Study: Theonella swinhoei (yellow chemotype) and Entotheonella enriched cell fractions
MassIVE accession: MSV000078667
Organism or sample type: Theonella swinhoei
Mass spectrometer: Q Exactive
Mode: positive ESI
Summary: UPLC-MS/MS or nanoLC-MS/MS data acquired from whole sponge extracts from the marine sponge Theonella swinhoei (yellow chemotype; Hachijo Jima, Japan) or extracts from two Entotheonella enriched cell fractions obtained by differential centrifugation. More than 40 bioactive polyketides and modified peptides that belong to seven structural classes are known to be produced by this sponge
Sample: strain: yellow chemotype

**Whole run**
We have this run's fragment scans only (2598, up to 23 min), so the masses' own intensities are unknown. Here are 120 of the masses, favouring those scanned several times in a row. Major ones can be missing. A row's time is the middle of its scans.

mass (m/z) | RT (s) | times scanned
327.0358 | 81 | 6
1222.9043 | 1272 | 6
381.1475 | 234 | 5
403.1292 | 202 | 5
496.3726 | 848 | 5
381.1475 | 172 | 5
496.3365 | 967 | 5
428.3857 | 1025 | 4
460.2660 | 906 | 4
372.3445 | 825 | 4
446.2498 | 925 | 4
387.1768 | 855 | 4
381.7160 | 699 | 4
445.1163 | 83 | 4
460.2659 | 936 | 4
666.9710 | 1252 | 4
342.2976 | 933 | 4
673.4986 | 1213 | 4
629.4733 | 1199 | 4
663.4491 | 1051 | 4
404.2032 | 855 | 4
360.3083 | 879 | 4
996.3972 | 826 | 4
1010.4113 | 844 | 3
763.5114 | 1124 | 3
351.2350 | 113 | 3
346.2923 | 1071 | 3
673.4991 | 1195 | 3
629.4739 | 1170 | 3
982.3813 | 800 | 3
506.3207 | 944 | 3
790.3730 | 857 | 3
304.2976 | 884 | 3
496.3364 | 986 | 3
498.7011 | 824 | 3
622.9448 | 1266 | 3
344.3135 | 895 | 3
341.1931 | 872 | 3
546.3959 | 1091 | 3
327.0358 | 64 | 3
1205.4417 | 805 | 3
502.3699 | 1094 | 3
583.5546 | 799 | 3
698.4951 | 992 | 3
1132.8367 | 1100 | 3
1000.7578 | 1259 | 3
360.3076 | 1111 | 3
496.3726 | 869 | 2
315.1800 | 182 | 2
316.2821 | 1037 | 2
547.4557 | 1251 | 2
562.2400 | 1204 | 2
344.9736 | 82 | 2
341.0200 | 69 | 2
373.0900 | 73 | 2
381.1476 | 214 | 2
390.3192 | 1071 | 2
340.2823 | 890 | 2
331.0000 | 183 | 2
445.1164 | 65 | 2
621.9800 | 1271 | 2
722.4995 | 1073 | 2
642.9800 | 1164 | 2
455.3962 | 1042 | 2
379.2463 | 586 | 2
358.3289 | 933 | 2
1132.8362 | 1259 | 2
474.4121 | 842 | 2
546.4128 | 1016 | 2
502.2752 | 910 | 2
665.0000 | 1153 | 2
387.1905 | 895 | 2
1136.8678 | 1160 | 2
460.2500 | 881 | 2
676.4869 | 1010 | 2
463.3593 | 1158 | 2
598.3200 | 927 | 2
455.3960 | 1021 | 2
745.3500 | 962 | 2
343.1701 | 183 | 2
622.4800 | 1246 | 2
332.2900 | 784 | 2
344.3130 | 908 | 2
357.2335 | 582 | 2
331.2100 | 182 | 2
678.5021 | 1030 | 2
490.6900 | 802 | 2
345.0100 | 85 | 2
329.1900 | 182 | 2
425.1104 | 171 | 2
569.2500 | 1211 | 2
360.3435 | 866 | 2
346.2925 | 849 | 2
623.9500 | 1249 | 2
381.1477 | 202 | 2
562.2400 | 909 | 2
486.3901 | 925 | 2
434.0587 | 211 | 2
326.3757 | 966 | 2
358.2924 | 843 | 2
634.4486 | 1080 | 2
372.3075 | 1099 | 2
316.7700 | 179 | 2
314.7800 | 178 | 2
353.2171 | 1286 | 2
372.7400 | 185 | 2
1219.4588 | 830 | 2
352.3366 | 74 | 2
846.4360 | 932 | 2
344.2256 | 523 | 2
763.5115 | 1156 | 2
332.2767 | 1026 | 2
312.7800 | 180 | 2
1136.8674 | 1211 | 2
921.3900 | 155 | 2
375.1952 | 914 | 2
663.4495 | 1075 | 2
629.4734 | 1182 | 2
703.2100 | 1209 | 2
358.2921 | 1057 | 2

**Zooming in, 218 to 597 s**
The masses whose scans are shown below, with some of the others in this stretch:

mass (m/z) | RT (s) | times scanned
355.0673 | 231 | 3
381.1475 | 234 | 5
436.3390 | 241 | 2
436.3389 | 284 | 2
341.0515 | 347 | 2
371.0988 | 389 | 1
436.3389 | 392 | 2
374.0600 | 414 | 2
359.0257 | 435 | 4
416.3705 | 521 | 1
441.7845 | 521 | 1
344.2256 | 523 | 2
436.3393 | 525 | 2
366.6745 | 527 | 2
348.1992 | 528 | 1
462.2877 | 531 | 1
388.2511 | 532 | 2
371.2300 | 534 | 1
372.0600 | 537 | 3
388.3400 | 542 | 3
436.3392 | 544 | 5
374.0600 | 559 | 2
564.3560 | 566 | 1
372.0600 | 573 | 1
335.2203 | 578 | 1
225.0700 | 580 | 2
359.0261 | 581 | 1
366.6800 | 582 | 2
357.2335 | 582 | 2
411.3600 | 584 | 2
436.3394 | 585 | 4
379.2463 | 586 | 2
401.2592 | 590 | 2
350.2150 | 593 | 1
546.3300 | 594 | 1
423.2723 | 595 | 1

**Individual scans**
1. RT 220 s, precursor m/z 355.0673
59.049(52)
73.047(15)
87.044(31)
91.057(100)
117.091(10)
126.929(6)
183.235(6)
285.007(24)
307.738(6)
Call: Low-mass fragments fit 117.091 C6H13O2+, 87.044 C4H7O2+, 59.049 C3H7O+. No confident formula. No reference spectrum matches.

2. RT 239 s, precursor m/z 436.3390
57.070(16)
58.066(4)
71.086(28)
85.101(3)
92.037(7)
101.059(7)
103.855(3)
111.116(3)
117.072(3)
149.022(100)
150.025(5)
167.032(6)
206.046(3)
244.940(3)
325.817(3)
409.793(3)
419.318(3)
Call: Likely formula C26H42O4 ([M+NH4]+, ion C26H46NO4+). Class: Benzene and substituted derivatives.
Possible structures for C26H42O4 [M+NH4]+ (probability):
Dinonyl phthalate, CCCCCCCCCOC(=O)c1ccccc1C(=O)OCCCCCCCCC (0.11)
Octyl decyl phthalate, CCCCCCCCCCOC(=O)c1ccccc1C(=O)OCCCCCCCC (0.05)
1-O-heptyl 2-O-undecyl benzene-1,2-dicarboxylate, CCCCCCCCCCCOC(=O)c1ccccc1C(=O)OCCCCCCC (0.04)
bis(2-ethylheptyl) benzene-1,2-dicarboxylate, CCCCCC(CC)COC(=O)c1ccccc1C(=O)OCC(CC)CCCCC (0.03)
none of these (0.77)
Peak formulas, by exact mass:
m/z 149.022 C8H5O3+
m/z 101.059 C5H9O2+
m/z 71.086 C5H11+
m/z 57.070 C4H9+

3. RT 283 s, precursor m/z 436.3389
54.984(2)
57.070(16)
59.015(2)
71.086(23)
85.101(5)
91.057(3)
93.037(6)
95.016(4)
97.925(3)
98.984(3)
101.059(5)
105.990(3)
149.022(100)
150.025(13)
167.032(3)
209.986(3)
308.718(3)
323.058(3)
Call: Likely formula C26H42O4 ([M+NH4]+, ion C26H46NO4+). Class: Benzene and substituted derivatives. This scan alone may not settle the call.
Peak formulas, by exact mass:
m/z 149.022 C8H5O3+
m/z 101.059 C5H9O2+
m/z 85.101 C6H13+
m/z 71.086 C5H11+
m/z 57.070 C4H9+

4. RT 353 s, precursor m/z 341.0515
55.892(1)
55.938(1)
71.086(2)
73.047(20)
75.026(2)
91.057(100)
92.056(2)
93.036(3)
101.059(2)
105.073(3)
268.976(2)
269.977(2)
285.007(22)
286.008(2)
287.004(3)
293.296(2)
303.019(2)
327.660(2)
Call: Likely siloxane background ion. This scan alone may not settle the call.

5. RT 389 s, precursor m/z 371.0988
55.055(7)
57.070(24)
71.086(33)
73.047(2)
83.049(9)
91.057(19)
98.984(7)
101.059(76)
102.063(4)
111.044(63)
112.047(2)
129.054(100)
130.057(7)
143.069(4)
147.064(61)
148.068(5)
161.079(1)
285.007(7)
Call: Reads as magnesium adduct ion (MgC11H23O12+).

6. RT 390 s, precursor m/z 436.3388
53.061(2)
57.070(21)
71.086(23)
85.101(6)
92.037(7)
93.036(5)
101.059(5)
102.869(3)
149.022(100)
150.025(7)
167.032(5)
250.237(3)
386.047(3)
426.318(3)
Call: Likely formula C26H42O4 ([M+NH4]+, ion C26H46NO4+). Class: Benzene and substituted derivatives.
Possible structures for C26H42O4 [M+NH4]+ (probability):
Dinonyl phthalate, CCCCCCCCCOC(=O)c1ccccc1C(=O)OCCCCCCCCC (0.11)
Octyl decyl phthalate, CCCCCCCCCCOC(=O)c1ccccc1C(=O)OCCCCCCCC (0.05)
1-O-heptyl 2-O-undecyl benzene-1,2-dicarboxylate, CCCCCCCCCCCOC(=O)c1ccccc1C(=O)OCCCCCCC (0.04)
bis(2-ethylheptyl) benzene-1,2-dicarboxylate, CCCCCC(CC)COC(=O)c1ccccc1C(=O)OCC(CC)CCCCC (0.03)
none of these (0.77)
Peak formulas, by exact mass:
m/z 149.022 C8H5O3+
m/z 101.059 C5H9O2+
m/z 85.101 C6H13+
m/z 71.086 C5H11+
m/z 57.070 C4H9+

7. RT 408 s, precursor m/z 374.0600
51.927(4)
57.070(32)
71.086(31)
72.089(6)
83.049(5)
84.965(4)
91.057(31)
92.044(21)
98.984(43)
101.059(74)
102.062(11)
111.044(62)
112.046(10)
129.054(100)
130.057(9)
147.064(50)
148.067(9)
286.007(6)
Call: Low-mass fragments fit 111.044 C6H7O2+, 101.059 C5H9O2+, 71.086 C5H11+, 57.070 C4H9+. No confident formula. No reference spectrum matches.

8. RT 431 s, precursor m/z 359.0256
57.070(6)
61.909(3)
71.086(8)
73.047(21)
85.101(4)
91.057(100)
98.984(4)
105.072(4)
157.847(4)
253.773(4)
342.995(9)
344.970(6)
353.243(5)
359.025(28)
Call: Low-mass fragments fit 71.086 C5H11+, 57.070 C4H9+. Candidate ion formulas, none certain: C14H16ClN2O3S2+ 0.23. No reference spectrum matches.

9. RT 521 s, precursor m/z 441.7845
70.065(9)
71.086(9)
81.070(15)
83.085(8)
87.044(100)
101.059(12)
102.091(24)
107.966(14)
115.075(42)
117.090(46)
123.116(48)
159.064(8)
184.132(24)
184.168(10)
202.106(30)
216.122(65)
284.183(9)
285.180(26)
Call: Low-mass fragments fit 123.116 C9H15+, 117.090 C6H13O2+, 115.075 C6H11O2+, 102.091 C5H12NO+, 101.059 C5H9O2+, 87.044 C4H7O2+, 83.085 C6H11+, 81.070 C6H9+, 71.086 C5H11+, 70.065 C4H8N+. No confident formula. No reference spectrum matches.

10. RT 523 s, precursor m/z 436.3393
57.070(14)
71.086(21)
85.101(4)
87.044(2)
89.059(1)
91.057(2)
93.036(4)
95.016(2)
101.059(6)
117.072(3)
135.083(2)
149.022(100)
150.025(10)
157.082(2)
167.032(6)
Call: Likely formula C26H42O4 ([M+NH4]+, ion C26H46NO4+). Class: Benzene and substituted derivatives.
Possible structures for C26H42O4 [M+NH4]+ (probability):
Dinonyl phthalate, CCCCCCCCCOC(=O)c1ccccc1C(=O)OCCCCCCCCC (0.11)
Octyl decyl phthalate, CCCCCCCCCCOC(=O)c1ccccc1C(=O)OCCCCCCCC (0.05)
1-O-heptyl 2-O-undecyl benzene-1,2-dicarboxylate, CCCCCCCCCCCOC(=O)c1ccccc1C(=O)OCCCCCCC (0.04)
bis(2-ethylheptyl) benzene-1,2-dicarboxylate, CCCCCC(CC)COC(=O)c1ccccc1C(=O)OCC(CC)CCCCC (0.03)
none of these (0.77)
Peak formulas, by exact mass:
m/z 167.032 C8H7O4+
m/z 149.022 C8H5O3+
m/z 101.059 C5H9O2+
m/z 71.086 C5H11+
m/z 57.070 C4H9+

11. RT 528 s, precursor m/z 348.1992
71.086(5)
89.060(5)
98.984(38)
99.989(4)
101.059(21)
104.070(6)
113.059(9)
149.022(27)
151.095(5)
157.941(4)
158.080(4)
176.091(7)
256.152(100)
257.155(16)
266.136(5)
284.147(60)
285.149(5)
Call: Best ion formula, uncertain: C16H30NO7+.
Peak formulas, by exact mass:
m/z 284.147 C14H22NO5+
m/z 266.136 C14H20NO4+
m/z 256.152 C13H22NO4+ (loss of C3H8O3)
m/z 176.091 C7H14NO4+ (loss of C9H16O3)
m/z 158.080 C7H12NO3+ (loss of C9H18O4)
m/z 151.095 C6H15O4+ (loss of C10H15NO3)
m/z 149.022 C8H5O3+
m/z 113.059 C6H9O2+
m/z 104.070 C4H10NO2+
m/z 101.059 C5H9O2+
m/z 89.060 C4H9O2+
m/z 71.086 C5H11+

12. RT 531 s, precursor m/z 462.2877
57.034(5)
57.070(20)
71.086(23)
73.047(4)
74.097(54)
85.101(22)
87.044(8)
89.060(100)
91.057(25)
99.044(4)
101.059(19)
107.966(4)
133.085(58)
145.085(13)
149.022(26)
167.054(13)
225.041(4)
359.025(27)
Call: Low-mass fragments fit 101.059 C5H9O2+, 89.060 C4H9O2+, 87.044 C4H7O2+, 85.101 C6H13+, 74.097 C4H12N+, 71.086 C5H11+, 57.070 C4H9+. No confident formula. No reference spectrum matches.

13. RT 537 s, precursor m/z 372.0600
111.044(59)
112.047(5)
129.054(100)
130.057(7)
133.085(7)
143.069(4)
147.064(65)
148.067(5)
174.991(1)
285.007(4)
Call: Low-mass fragments fit 111.044 C6H7O2+. Candidate ion formulas, none certain: C15H15N3NaO5S+ 0.11. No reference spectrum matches.

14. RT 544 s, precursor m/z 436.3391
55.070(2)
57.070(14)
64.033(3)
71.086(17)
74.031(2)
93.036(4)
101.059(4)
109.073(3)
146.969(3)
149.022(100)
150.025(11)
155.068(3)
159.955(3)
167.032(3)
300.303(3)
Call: Likely formula C26H42O4 ([M+NH4]+, ion C26H46NO4+). Class: Benzene and substituted derivatives.
Possible structures for C26H42O4 [M+NH4]+ (probability):
Dinonyl phthalate, CCCCCCCCCOC(=O)c1ccccc1C(=O)OCCCCCCCCC (0.11)
Octyl decyl phthalate, CCCCCCCCCCOC(=O)c1ccccc1C(=O)OCCCCCCCC (0.05)
1-O-heptyl 2-O-undecyl benzene-1,2-dicarboxylate, CCCCCCCCCCCOC(=O)c1ccccc1C(=O)OCCCCCCC (0.04)
bis(2-ethylheptyl) benzene-1,2-dicarboxylate, CCCCCC(CC)COC(=O)c1ccccc1C(=O)OCC(CC)CCCCC (0.03)
none of these (0.77)
Peak formulas, by exact mass:
m/z 149.022 C8H5O3+
m/z 101.059 C5H9O2+
m/z 71.086 C5H11+
m/z 57.070 C4H9+

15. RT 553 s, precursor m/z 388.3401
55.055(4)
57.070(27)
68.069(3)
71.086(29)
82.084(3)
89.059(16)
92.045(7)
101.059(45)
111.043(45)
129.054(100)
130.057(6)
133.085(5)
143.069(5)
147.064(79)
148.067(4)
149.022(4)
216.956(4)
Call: Likely Di(2-ethylhexyl) adipate, CCCCC(CC)COC(=O)CCCCC(=O)OCC(CC)CCCC (C22H42O4, [M+NH4]+). Class: Fatty Acyls.
Possible structures for C22H42O4 [M+NH4]+ (probability):
Di(2-ethylhexyl) adipate, CCCCC(CC)COC(=O)CCCCC(=O)OCC(CC)CCCC (0.77)
none of these (0.23)
Peak formulas, by exact mass:
m/z 147.064 C6H11O4+
m/z 143.069 C7H11O3+
m/z 129.054 C6H9O3+
m/z 111.043 C6H7O2+
m/z 101.059 C5H9O2+
m/z 71.086 C5H11+
m/z 57.070 C4H9+

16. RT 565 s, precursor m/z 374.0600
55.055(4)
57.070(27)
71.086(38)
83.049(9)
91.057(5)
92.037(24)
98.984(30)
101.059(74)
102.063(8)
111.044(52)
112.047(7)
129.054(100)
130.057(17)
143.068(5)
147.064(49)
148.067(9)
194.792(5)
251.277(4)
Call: Low-mass fragments fit 129.054 C6H9O3+, 111.044 C6H7O2+, 101.059 C5H9O2+, 83.049 C5H7O+, 71.086 C5H11+, 57.070 C4H9+. Candidate ion formulas, none certain: C16H12N3O8+ 0.11. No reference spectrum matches.

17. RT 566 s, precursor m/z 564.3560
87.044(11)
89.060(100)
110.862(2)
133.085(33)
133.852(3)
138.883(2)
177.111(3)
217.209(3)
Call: Tentatively dodecaethylene glycol, OCCOCCOCCOCCOCCOCCOCCOCCOCCOCCOCCOCCO (C24H50O13, [M+NH4]+). Class: Organooxygen compounds.
Possible structures for C24H50O13 [M+NH4]+ (probability):
dodecaethylene glycol, OCCOCCOCCOCCOCCOCCOCCOCCOCCOCCOCCOCCO (0.66)
none of these (0.34)
Peak formulas, by exact mass:
m/z 133.085 C6H13O3+
m/z 89.060 C4H9O2+
m/z 87.044 C4H7O2+

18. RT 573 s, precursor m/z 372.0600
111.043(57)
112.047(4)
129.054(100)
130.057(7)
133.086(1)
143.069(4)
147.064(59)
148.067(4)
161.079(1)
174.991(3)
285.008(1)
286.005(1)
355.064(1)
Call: Low-mass fragments fit 111.043 C6H7O2+. Candidate ion formulas, none certain: C15H15N3NaO5S+ 0.12. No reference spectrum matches.

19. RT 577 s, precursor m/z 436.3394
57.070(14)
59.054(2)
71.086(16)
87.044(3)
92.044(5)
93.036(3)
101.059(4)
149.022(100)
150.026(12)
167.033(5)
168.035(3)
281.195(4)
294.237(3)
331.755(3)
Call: Likely formula C26H42O4 ([M+NH4]+, ion C26H46NO4+). Class: Benzene and substituted derivatives.
Possible structures for C26H42O4 [M+NH4]+ (probability):
Dinonyl phthalate, CCCCCCCCCOC(=O)c1ccccc1C(=O)OCCCCCCCCC (0.11)
Octyl decyl phthalate, CCCCCCCCCCOC(=O)c1ccccc1C(=O)OCCCCCCCC (0.05)
1-O-heptyl 2-O-undecyl benzene-1,2-dicarboxylate, CCCCCCCCCCCOC(=O)c1ccccc1C(=O)OCCCCCCC (0.04)
bis(2-ethylheptyl) benzene-1,2-dicarboxylate, CCCCCC(CC)COC(=O)c1ccccc1C(=O)OCC(CC)CCCCC (0.03)
none of these (0.77)
Peak formulas, by exact mass:
m/z 167.033 C8H7O4+
m/z 149.022 C8H5O3+
m/z 101.059 C5H9O2+
m/z 71.086 C5H11+
m/z 57.070 C4H9+

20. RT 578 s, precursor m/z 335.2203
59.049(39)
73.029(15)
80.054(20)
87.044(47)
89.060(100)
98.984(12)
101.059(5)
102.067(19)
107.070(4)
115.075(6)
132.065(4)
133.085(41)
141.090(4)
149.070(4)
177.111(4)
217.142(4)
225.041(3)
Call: Best ion formula, uncertain: C20H31O4+.
Possible structures for C20H30O4 [M+H]+ (probability):
Prostaglandin J2, CCCCCC(O)C=CC1C(=O)C=CC1CC=CCCCC(=O)O (0.18)
none of these (0.82)
Peak formulas, by exact mass:
m/z 141.090 C8H13O2+ (loss of C12H18O2)
m/z 115.075 C6H11O2+
m/z 107.070 C4H11O3+
m/z 101.059 C5H9O2+
m/z 87.044 C4H7O2+
m/z 73.029 C3H5O2+
m/z 59.049 C3H7O+

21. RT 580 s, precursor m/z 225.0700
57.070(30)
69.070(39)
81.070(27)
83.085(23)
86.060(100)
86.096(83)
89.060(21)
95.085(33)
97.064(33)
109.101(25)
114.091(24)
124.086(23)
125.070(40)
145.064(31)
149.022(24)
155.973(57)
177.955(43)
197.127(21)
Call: Low-mass fragments fit 125.070 C6H9N2O+, 109.101 C8H13+, 97.064 C6H9O+, 95.085 C7H11+, 86.060 C4H8NO+, 83.085 C6H11+, 81.070 C6H9+, 69.070 C5H9+, 57.070 C4H9+. No confident formula. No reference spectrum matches.

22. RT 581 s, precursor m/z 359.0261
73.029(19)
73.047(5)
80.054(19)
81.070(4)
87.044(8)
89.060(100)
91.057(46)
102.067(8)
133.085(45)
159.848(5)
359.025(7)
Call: Low-mass fragments fit 133.085 C6H13O3+, 89.060 C4H9O2+, 87.044 C4H7O2+, 73.029 C3H5O2+. No confident formula. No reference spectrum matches.

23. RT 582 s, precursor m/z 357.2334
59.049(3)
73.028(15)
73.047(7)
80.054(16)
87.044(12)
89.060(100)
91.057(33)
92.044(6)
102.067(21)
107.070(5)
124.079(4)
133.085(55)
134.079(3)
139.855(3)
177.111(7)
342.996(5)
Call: Low-mass fragments fit 89.060 C4H9O2+, 87.044 C4H7O2+, 73.028 C3H5O2+. No confident formula. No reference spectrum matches.

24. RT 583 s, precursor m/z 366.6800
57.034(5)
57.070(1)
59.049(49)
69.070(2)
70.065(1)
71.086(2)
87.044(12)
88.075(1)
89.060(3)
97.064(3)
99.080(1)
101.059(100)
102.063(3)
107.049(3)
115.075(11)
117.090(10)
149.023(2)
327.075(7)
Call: Low-mass fragments fit 117.090 C6H13O2+, 115.075 C6H11O2+, 101.059 C5H9O2+, 87.044 C4H7O2+, 59.049 C3H7O+. No confident formula. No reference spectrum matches.

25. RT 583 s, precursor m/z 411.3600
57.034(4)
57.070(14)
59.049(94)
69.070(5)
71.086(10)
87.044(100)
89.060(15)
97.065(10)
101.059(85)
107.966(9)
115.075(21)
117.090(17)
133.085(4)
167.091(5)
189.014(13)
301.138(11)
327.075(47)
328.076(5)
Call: Low-mass fragments fit 115.075 C6H11O2+, 101.059 C5H9O2+, 97.065 C6H9O+, 89.060 C4H9O2+, 87.044 C4H7O2+, 71.086 C5H11+, 59.049 C3H7O+, 57.070 C4H9+. No confident formula. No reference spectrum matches.

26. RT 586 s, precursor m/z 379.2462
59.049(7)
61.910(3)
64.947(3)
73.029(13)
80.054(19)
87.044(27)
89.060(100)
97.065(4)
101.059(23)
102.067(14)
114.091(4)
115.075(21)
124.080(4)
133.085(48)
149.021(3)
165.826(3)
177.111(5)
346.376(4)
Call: Candidate ion formulas, none certain: C22H35O5+ 0.66. If right, neutral C22H34O5, [M+H]+. Under C22H35O5+: fragments: 115.075 C6H11O2+, 101.059 C5H9O2+, 87.044 C4H7O2+, 73.029 C3H5O2+, 59.049 C3H7O+. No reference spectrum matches.

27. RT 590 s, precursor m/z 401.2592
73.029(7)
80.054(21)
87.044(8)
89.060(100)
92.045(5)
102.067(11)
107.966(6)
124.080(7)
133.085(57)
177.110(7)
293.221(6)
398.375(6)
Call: Low-mass fragments fit 89.060 C4H9O2+, 87.044 C4H7O2+. No confident formula. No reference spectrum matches.

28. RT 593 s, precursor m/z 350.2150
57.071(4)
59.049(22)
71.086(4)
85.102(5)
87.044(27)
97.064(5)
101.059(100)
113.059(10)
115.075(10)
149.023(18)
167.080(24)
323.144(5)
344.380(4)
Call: Candidate ion formulas, none certain: C16H32NO7+ 0.71. If right, neutral C16H28O7, [M+NH4]+. Under C16H32NO7+: fragment formulas: 149.023 C8H5O3+, 115.075 C6H11O2+, 113.059 C6H9O2+, 101.059 C5H9O2+, 97.064 C6H9O+, 87.044 C4H7O2+, 59.049 C3H7O+. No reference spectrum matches.

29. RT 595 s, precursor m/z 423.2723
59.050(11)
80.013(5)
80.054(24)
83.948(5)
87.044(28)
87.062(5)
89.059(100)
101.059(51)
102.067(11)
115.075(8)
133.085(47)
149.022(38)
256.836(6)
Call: Candidate ion formulas, none certain: C24H39O6+ 0.51. If right, neutral C24H38O6, [M+H]+. Under C24H39O6+: assigned ions: 149.022 C8H5O3+, 115.075 C6H11O2+, 101.059 C5H9O2+, 87.044 C4H7O2+, 59.050 C3H7O+. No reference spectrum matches.

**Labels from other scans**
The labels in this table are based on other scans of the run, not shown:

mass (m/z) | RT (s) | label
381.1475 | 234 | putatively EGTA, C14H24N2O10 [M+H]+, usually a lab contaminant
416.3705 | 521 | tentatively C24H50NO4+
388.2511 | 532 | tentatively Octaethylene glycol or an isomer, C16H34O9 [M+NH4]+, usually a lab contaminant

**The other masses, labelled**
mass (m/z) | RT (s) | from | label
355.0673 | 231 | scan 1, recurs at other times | unknown (perhaps background, or a peak's tail)
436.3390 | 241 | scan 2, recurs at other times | probably C26H42O4 [M+NH4]+ (perhaps background, or a peak's tail)
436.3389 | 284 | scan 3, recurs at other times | probably C26H42O4 [M+NH4]+ (perhaps background, or a peak's tail)
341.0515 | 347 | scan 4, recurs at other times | probably a siloxane background ion (perhaps background, or a peak's tail)
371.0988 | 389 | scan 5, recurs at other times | probably a magnesium adduct ion (perhaps background, or a peak's tail)
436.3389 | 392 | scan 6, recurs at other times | probably C26H42O4 [M+NH4]+ (perhaps background, or a peak's tail)
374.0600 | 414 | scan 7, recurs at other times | unknown (perhaps background, or a peak's tail)
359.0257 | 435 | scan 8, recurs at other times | unknown (perhaps background, or a peak's tail)
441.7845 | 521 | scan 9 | unknown
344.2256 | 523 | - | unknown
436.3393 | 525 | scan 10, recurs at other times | probably C26H42O4 [M+NH4]+ (perhaps background, or a peak's tail)
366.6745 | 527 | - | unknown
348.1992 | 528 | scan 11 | tentatively C16H30NO7+
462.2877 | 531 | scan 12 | unknown
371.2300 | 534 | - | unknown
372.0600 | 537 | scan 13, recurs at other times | unknown (perhaps background, or a peak's tail)
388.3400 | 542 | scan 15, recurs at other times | likely Di(2-ethylhexyl) adipate, C22H42O4 [M+NH4]+, usually a lab contaminant (perhaps background, or a peak's tail)
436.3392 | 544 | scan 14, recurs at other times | probably C26H42O4 [M+NH4]+ (perhaps background, or a peak's tail)
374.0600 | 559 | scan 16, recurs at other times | unknown (perhaps background, or a peak's tail)
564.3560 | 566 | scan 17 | tentatively dodecaethylene glycol, C24H50O13 [M+NH4]+, usually a lab contaminant
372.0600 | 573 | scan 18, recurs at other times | unknown (perhaps background, or a peak's tail)
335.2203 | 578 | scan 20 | tentatively C20H31O4+, in a PEG-type series, so probably a contaminant
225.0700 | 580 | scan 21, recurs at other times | unknown (perhaps background, or a peak's tail)
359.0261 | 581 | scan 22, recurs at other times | unknown (perhaps background, or a peak's tail)
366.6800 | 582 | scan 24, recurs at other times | unknown (perhaps background, or a peak's tail)
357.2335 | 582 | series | probably an ethoxylated polymer, in a series 44.026 Da apart in neutral mass
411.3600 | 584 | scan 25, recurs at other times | unknown (perhaps background, or a peak's tail)
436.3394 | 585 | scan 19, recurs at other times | probably C26H42O4 [M+NH4]+ (perhaps background, or a peak's tail)
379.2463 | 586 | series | probably an ethoxylated polymer, in a series 44.026 Da apart in neutral mass
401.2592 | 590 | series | probably an ethoxylated polymer, in a series 44.026 Da apart in neutral mass
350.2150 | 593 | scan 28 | unknown
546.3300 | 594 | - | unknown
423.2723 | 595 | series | probably an ethoxylated polymer, in a series 44.026 Da apart in neutral mass